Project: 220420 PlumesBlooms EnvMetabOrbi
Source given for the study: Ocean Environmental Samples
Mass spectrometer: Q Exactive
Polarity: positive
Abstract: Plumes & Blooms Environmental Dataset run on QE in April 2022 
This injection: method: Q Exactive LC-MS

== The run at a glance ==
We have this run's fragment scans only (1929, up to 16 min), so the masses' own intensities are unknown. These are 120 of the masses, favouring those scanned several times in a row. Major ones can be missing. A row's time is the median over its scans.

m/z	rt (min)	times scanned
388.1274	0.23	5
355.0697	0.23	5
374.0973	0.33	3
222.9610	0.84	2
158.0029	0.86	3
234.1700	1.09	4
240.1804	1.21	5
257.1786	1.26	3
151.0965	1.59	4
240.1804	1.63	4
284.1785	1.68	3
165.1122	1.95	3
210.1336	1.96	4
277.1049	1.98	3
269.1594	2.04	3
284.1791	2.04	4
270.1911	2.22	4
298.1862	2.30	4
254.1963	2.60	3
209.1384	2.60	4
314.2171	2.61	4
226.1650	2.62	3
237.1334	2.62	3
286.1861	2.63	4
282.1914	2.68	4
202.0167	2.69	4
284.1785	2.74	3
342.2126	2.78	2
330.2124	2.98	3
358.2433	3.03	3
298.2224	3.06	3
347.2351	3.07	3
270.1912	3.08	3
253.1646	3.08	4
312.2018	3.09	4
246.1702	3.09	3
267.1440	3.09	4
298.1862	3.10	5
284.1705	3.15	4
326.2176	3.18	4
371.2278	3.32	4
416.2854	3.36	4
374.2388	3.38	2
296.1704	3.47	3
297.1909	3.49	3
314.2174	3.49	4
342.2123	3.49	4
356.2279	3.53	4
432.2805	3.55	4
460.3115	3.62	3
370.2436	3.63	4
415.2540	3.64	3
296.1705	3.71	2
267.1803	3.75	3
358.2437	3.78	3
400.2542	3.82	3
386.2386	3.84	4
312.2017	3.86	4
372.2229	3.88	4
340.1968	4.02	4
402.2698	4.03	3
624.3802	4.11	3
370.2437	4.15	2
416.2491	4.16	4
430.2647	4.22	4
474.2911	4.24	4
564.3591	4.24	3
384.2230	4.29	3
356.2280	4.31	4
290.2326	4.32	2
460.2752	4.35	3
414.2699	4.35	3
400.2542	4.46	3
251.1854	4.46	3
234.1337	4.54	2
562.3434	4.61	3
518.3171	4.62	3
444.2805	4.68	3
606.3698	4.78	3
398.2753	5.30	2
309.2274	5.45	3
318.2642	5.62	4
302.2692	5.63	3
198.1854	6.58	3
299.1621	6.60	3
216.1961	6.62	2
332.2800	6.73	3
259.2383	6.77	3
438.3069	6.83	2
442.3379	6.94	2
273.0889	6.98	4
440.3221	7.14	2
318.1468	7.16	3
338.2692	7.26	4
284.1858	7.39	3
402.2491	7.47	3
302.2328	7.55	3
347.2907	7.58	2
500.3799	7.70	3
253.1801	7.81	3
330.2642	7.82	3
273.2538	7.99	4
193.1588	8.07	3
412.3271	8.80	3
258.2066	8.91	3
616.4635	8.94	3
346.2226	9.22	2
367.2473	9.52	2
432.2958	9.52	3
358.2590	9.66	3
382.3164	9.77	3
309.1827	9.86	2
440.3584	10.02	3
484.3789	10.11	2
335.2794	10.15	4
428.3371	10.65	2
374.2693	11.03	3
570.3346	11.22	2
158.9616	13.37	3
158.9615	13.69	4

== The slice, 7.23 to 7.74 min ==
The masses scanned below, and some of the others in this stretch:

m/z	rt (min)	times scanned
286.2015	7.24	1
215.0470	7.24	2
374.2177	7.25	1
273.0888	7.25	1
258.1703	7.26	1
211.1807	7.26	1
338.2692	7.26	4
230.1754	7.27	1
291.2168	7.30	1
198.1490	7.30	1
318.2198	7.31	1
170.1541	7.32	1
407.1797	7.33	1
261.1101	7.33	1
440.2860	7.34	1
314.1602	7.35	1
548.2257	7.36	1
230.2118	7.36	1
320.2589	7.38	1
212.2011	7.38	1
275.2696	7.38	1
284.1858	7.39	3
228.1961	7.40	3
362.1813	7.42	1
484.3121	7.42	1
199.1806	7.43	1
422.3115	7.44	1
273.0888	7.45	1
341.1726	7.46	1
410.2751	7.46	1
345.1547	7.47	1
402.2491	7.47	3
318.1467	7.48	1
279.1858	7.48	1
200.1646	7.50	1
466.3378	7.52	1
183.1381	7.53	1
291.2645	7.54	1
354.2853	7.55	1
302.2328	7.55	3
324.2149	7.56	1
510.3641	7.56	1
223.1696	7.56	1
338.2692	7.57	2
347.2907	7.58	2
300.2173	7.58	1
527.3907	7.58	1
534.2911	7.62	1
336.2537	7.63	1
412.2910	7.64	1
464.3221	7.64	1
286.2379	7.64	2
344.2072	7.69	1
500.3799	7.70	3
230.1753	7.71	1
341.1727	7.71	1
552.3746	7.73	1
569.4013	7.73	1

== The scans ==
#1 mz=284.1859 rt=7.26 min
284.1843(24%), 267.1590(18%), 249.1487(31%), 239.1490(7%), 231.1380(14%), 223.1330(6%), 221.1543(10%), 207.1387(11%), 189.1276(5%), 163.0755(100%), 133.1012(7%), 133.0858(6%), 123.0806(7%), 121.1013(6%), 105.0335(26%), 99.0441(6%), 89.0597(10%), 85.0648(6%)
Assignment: Neutral losses: NH3 to 267.1590, H2O + NH3 to 249.1487. Ion C15H26NO4+, likely [M+NH4]+ of C15H22O4; structure open.

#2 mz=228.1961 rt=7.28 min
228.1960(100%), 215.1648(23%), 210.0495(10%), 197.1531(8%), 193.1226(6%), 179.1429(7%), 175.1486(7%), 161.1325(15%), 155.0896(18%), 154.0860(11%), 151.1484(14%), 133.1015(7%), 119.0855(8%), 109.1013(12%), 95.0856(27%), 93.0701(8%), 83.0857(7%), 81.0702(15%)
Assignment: Assigned product ions: 197.1531 C12H21O2+, 161.1325 C12H17+, 151.1484 C11H19+, 109.1013 C8H13+, 95.0856 C7H11+, 81.0702 C6H9+. Ion formula C13H26NO2+; adduct and structure open. (p = 0.98)

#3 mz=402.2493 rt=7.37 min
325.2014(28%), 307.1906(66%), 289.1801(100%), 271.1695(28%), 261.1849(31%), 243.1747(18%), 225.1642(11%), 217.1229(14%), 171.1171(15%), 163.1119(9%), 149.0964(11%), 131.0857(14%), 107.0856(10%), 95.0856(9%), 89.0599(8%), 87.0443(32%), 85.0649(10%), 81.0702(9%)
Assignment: Ion C20H36NO7+, likely [M+NH4]+ of C20H32O7; structure open. (p = 0.96)

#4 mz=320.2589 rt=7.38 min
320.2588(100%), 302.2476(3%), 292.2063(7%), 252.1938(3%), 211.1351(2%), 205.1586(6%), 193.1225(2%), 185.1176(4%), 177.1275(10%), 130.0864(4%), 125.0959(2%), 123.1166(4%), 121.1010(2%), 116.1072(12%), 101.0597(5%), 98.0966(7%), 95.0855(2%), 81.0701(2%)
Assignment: Ion formula C20H34NO2+; adduct and structure open. (p = 1.00)

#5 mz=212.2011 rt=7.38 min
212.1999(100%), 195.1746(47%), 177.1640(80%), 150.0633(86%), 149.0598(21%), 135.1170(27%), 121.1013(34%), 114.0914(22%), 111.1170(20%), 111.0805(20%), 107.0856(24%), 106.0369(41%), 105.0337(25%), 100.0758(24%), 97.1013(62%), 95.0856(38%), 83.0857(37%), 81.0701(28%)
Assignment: Neutral losses: NH3 to 195.1746, H2O + NH3 to 177.1640. Assigned ions: 195.1746 C13H23O+, 177.1640 C13H21+, 97.1013 C7H13+, 95.0856 C7H11+, 83.0857 C6H11+, 81.0701 C6H9+. Ion C13H26NO+, likely [M+H]+ of C13H25NO; structure open. (p = 0.79)

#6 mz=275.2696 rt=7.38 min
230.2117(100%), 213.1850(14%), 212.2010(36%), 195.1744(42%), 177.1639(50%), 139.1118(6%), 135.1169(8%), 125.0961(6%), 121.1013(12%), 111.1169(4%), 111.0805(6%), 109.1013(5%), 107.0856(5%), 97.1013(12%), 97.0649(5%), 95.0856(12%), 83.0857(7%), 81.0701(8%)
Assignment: Neutral losses: C2H7N to 230.2117. By mass alone: 97.1013 C7H13+, 83.0857 C6H11+. Candidate ion formulas, none certain: C15H35N2O2+ 0.15.

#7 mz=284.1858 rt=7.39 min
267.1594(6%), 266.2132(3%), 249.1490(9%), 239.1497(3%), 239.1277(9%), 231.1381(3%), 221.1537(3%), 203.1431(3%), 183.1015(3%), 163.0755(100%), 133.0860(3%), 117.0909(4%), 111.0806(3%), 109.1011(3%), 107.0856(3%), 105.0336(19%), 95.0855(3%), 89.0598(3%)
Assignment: Ion C15H26NO4+, likely [M+NH4]+ of C15H22O4; structure open. Some main peaks are unassigned, so the spectrum may be mixed.

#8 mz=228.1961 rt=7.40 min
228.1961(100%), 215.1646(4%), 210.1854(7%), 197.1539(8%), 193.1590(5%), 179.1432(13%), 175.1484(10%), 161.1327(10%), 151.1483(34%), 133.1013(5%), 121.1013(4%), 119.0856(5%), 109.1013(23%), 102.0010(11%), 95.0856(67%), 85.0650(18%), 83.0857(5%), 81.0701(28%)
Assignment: Ion formula C13H26NO2+; adduct and structure open. (p = 1.00)

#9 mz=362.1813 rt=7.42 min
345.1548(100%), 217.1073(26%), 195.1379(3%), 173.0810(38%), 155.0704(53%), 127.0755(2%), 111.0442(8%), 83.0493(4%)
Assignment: Neutral losses: NH3 to 345.1548. Assigned product ions: 345.1548 C16H25O8+, 217.1073 C10H17O5+, 173.0810 C8H13O4+, 155.0704 C8H11O3+. [M+NH4]+ of C16H24O8; best candidate, uncertain: 1,4,11,14-tetraoxacycloicosane-5,10,15,20-tetrone, O=C1CCCCC(=O)OCCOC(=O)CCCCC(=O)OCCO1. (p = 0.54). Likely class: Carboxylic acids and derivatives.
Candidates for C16H24O8 [M+NH4]+, with the chance of each:
- 1,4,11,14-tetraoxacycloicosane-5,10,15,20-tetrone, O=C1CCCCC(=O)OCCOC(=O)CCCCC(=O)OCCO1, p=54%
- 1,6,11,16-tetraoxacycloicosane-2,5,12,15-tetrone, O=C1CCC(=O)OCCCCOC(=O)CCC(=O)OCCCCO1, p=3%
- something else, p=43%

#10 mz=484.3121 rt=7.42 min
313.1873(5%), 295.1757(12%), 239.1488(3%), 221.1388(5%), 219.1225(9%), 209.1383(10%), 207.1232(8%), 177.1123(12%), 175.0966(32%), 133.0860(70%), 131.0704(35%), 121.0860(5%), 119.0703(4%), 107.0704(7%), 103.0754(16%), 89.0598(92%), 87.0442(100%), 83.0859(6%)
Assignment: Best ion formula, uncertain: C22H46NO10+. (p = 0.89)

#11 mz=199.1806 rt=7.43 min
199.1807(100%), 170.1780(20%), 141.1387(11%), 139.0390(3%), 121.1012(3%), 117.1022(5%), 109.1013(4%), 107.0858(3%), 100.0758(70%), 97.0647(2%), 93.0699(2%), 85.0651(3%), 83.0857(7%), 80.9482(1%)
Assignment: Ion C11H23N2O+, likely [M+H]+ of C11H22N2O; structure open. (p = 0.93)

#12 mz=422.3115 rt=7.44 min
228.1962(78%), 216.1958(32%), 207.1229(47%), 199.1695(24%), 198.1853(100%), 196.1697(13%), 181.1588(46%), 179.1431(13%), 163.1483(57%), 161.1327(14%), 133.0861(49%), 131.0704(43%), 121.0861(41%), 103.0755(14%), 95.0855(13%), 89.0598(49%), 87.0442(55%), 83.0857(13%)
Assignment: Best ion formula, uncertain: C21H44NO7+. (p = 0.57)

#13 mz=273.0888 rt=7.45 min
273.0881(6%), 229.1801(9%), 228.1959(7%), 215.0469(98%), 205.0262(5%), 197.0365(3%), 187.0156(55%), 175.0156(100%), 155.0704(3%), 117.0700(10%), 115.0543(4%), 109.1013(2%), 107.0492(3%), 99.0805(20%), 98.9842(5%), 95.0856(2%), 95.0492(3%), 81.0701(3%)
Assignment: Best ion formula, uncertain: C12H18O5P+. (p = 0.78)

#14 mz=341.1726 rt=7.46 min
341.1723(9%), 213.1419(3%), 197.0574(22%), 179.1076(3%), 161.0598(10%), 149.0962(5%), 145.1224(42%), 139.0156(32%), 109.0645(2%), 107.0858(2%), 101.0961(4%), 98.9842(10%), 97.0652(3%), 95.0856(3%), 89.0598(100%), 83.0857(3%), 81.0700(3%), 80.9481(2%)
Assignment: Peaks explained: 197.0574 C6H14O5P+, 161.0598 C10H9O2+, 145.1224 C8H17O2+, 139.0156 C3H8O4P+, 98.9842 H4O4P+, 89.0598 C4H9O2+. Best ion formula, uncertain: C14H30O7P+. (p = 0.75)

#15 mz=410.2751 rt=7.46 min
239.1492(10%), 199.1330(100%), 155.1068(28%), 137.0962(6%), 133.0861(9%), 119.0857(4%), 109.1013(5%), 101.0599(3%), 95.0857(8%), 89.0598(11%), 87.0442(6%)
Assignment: Best ion formula, uncertain: C19H40NO8+. This spectrum alone may not be enough to confirm it. (p = 0.64)

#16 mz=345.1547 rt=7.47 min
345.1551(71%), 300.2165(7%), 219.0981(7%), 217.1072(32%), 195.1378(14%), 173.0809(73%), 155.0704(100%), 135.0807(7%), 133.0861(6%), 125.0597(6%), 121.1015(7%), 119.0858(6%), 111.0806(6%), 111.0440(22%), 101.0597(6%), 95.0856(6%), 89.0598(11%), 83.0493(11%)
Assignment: Elutes with scan 9, and the two masses fit one molecule, C16H24O8, as [M+NH4]+ there and [M+H]+ here. So this ion is probably C16H25O8+.

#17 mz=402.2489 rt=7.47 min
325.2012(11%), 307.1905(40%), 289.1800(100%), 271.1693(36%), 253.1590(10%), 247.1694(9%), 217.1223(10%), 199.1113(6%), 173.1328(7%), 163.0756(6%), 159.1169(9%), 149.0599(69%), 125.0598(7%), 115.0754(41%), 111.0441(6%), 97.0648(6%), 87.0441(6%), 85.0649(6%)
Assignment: Ion C20H36NO7+, likely [M+NH4]+ of C20H32O7; structure open. (p = 1.00)

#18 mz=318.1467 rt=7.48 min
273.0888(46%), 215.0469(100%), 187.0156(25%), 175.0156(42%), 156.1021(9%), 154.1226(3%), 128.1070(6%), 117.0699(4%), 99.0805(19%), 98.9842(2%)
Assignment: Neutral losses: C2H7N to 273.0888. By mass alone: 156.1021 C8H14NO2+, 128.1070 C7H14NO+, 99.0805 C6H11O+. Candidate ion formulas, none certain: C14H25NO5P+ 0.78; C19H21NNaO2+ 0.10. Top candidate: [M+H]+ of C14H24NO5P.

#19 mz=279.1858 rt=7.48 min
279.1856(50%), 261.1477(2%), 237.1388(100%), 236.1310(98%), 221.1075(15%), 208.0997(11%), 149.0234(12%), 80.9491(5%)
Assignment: Ion C19H23N2+, likely [M+H]+ of C19H22N2; structure open. (p = 0.91).
Candidates for C19H22N2 [M+H]+, with the chance of each:
- CCN(c1ccc(-c2cc3ccccc3[nH]2)cc1)C(C)C (in silico), p=10%
- something else, p=90%

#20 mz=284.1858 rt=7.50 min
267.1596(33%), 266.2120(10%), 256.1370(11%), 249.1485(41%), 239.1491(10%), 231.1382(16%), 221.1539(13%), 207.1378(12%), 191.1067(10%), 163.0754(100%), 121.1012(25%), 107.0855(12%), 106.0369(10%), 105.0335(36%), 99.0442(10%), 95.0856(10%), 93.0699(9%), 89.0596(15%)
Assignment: Neutral losses: NH3 to 267.1596, H2O + NH3 to 249.1485. Ion C15H26NO4+, likely [M+NH4]+ of C15H22O4; structure open. (p = 0.95)

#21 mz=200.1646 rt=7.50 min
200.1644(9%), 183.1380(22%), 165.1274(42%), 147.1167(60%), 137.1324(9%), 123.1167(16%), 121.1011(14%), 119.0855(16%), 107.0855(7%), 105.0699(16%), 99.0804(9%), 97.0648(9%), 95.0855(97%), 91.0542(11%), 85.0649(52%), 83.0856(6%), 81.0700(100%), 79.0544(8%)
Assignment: Ion formula C11H22NO2+; adduct and structure open. (p = 0.96)

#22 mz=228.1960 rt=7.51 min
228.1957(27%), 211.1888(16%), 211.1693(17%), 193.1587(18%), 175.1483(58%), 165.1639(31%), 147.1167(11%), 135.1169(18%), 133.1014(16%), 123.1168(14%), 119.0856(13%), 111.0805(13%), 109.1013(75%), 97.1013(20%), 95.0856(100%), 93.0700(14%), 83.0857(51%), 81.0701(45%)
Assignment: Ion formula C13H26NO2+; adduct and structure open. (p = 1.00)

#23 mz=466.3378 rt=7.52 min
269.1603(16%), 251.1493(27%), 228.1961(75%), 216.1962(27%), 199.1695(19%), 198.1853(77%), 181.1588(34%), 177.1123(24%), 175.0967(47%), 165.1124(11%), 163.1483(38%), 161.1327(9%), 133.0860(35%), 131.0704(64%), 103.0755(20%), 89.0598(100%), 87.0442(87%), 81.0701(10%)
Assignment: Candidate ion formulas, none certain: C23H48NO8+ 0.83. Top candidate: [M+NH4]+ of C23H44O8. Under C23H48NO8+: fragment formulas: 228.1961 C13H26NO2+, 198.1853 C12H24NO+, 175.0967 C8H15O4+, 131.0704 C6H11O3+, 89.0598 C4H9O2+, 87.0442 C4H7O2+.

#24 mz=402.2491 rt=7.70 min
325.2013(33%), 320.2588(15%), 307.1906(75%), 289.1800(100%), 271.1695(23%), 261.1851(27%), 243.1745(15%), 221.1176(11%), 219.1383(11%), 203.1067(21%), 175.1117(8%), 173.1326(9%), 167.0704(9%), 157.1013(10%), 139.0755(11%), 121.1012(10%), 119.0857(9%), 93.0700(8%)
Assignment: Assigned ions: 325.2013 C18H29O5+, 307.1906 C18H27O4+, 289.1800 C18H25O3+, 271.1695 C18H23O2+, 261.1851 C17H25O2+, 203.1067 C13H15O2+. Ion C20H36NO7+, likely [M+NH4]+ of C20H32O7; structure open. (p = 0.97)

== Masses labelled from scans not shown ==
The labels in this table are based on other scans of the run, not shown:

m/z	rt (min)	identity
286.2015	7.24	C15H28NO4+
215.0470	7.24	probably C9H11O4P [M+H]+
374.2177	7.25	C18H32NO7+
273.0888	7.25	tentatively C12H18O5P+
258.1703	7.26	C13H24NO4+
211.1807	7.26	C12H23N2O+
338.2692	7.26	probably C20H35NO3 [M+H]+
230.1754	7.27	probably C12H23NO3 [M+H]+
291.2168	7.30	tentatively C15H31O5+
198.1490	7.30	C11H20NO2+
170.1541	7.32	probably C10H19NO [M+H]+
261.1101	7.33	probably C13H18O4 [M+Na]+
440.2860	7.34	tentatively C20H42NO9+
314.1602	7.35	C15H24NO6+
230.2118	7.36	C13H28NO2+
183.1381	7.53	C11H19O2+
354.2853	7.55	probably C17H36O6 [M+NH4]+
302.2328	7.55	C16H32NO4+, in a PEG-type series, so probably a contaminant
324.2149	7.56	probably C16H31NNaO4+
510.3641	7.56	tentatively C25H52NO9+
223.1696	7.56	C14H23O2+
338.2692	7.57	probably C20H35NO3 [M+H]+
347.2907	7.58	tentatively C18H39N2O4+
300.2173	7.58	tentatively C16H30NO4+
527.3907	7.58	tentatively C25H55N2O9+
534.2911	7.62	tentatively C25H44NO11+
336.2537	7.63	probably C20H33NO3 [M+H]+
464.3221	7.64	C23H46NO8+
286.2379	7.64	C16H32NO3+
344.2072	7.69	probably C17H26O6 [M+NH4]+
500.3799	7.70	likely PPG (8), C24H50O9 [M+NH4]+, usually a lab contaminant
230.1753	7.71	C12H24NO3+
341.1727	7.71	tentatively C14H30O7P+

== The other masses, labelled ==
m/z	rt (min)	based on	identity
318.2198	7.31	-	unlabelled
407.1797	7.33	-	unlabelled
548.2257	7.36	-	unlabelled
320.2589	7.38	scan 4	C20H34NO2+
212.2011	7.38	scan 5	probably C13H25NO [M+H]+
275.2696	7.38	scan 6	unlabelled
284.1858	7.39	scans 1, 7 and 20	probably C15H22O4 [M+NH4]+
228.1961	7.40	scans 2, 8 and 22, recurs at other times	C13H26NO2+ (perhaps background, or a peak's tail)
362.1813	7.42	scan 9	tentatively 1,4,11,14-tetraoxacycloicosane-5,10,15,20-tetrone, C16H24O8 [M+NH4]+, usually a lab contaminant
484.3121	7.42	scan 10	tentatively C22H46NO10+
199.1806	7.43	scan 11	probably C11H22N2O [M+H]+
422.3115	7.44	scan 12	tentatively C21H44NO7+
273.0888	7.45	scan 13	tentatively C12H18O5P+
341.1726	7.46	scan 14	tentatively C14H30O7P+
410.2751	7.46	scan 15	tentatively C19H40NO8+
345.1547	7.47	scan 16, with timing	probably [M+H]+ of the molecule that gives 362.1813 (C16H24O8), usually a lab contaminant
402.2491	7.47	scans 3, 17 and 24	probably C20H32O7 [M+NH4]+
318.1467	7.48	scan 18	unlabelled
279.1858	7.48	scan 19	probably C19H22N2 [M+H]+
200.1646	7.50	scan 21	C11H22NO2+
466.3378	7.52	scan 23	unlabelled
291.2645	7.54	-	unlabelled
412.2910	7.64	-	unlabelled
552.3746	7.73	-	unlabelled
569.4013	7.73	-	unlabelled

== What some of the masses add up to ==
- At 7.42 min, 2 masses probably come from one molecule, tentatively 1,4,11,14-tetraoxacycloicosane-5,10,15,20-tetrone (C16H24O8), usually a lab contaminant: 362.1813 [M+NH4]+ and 345.1547 [M+H]+.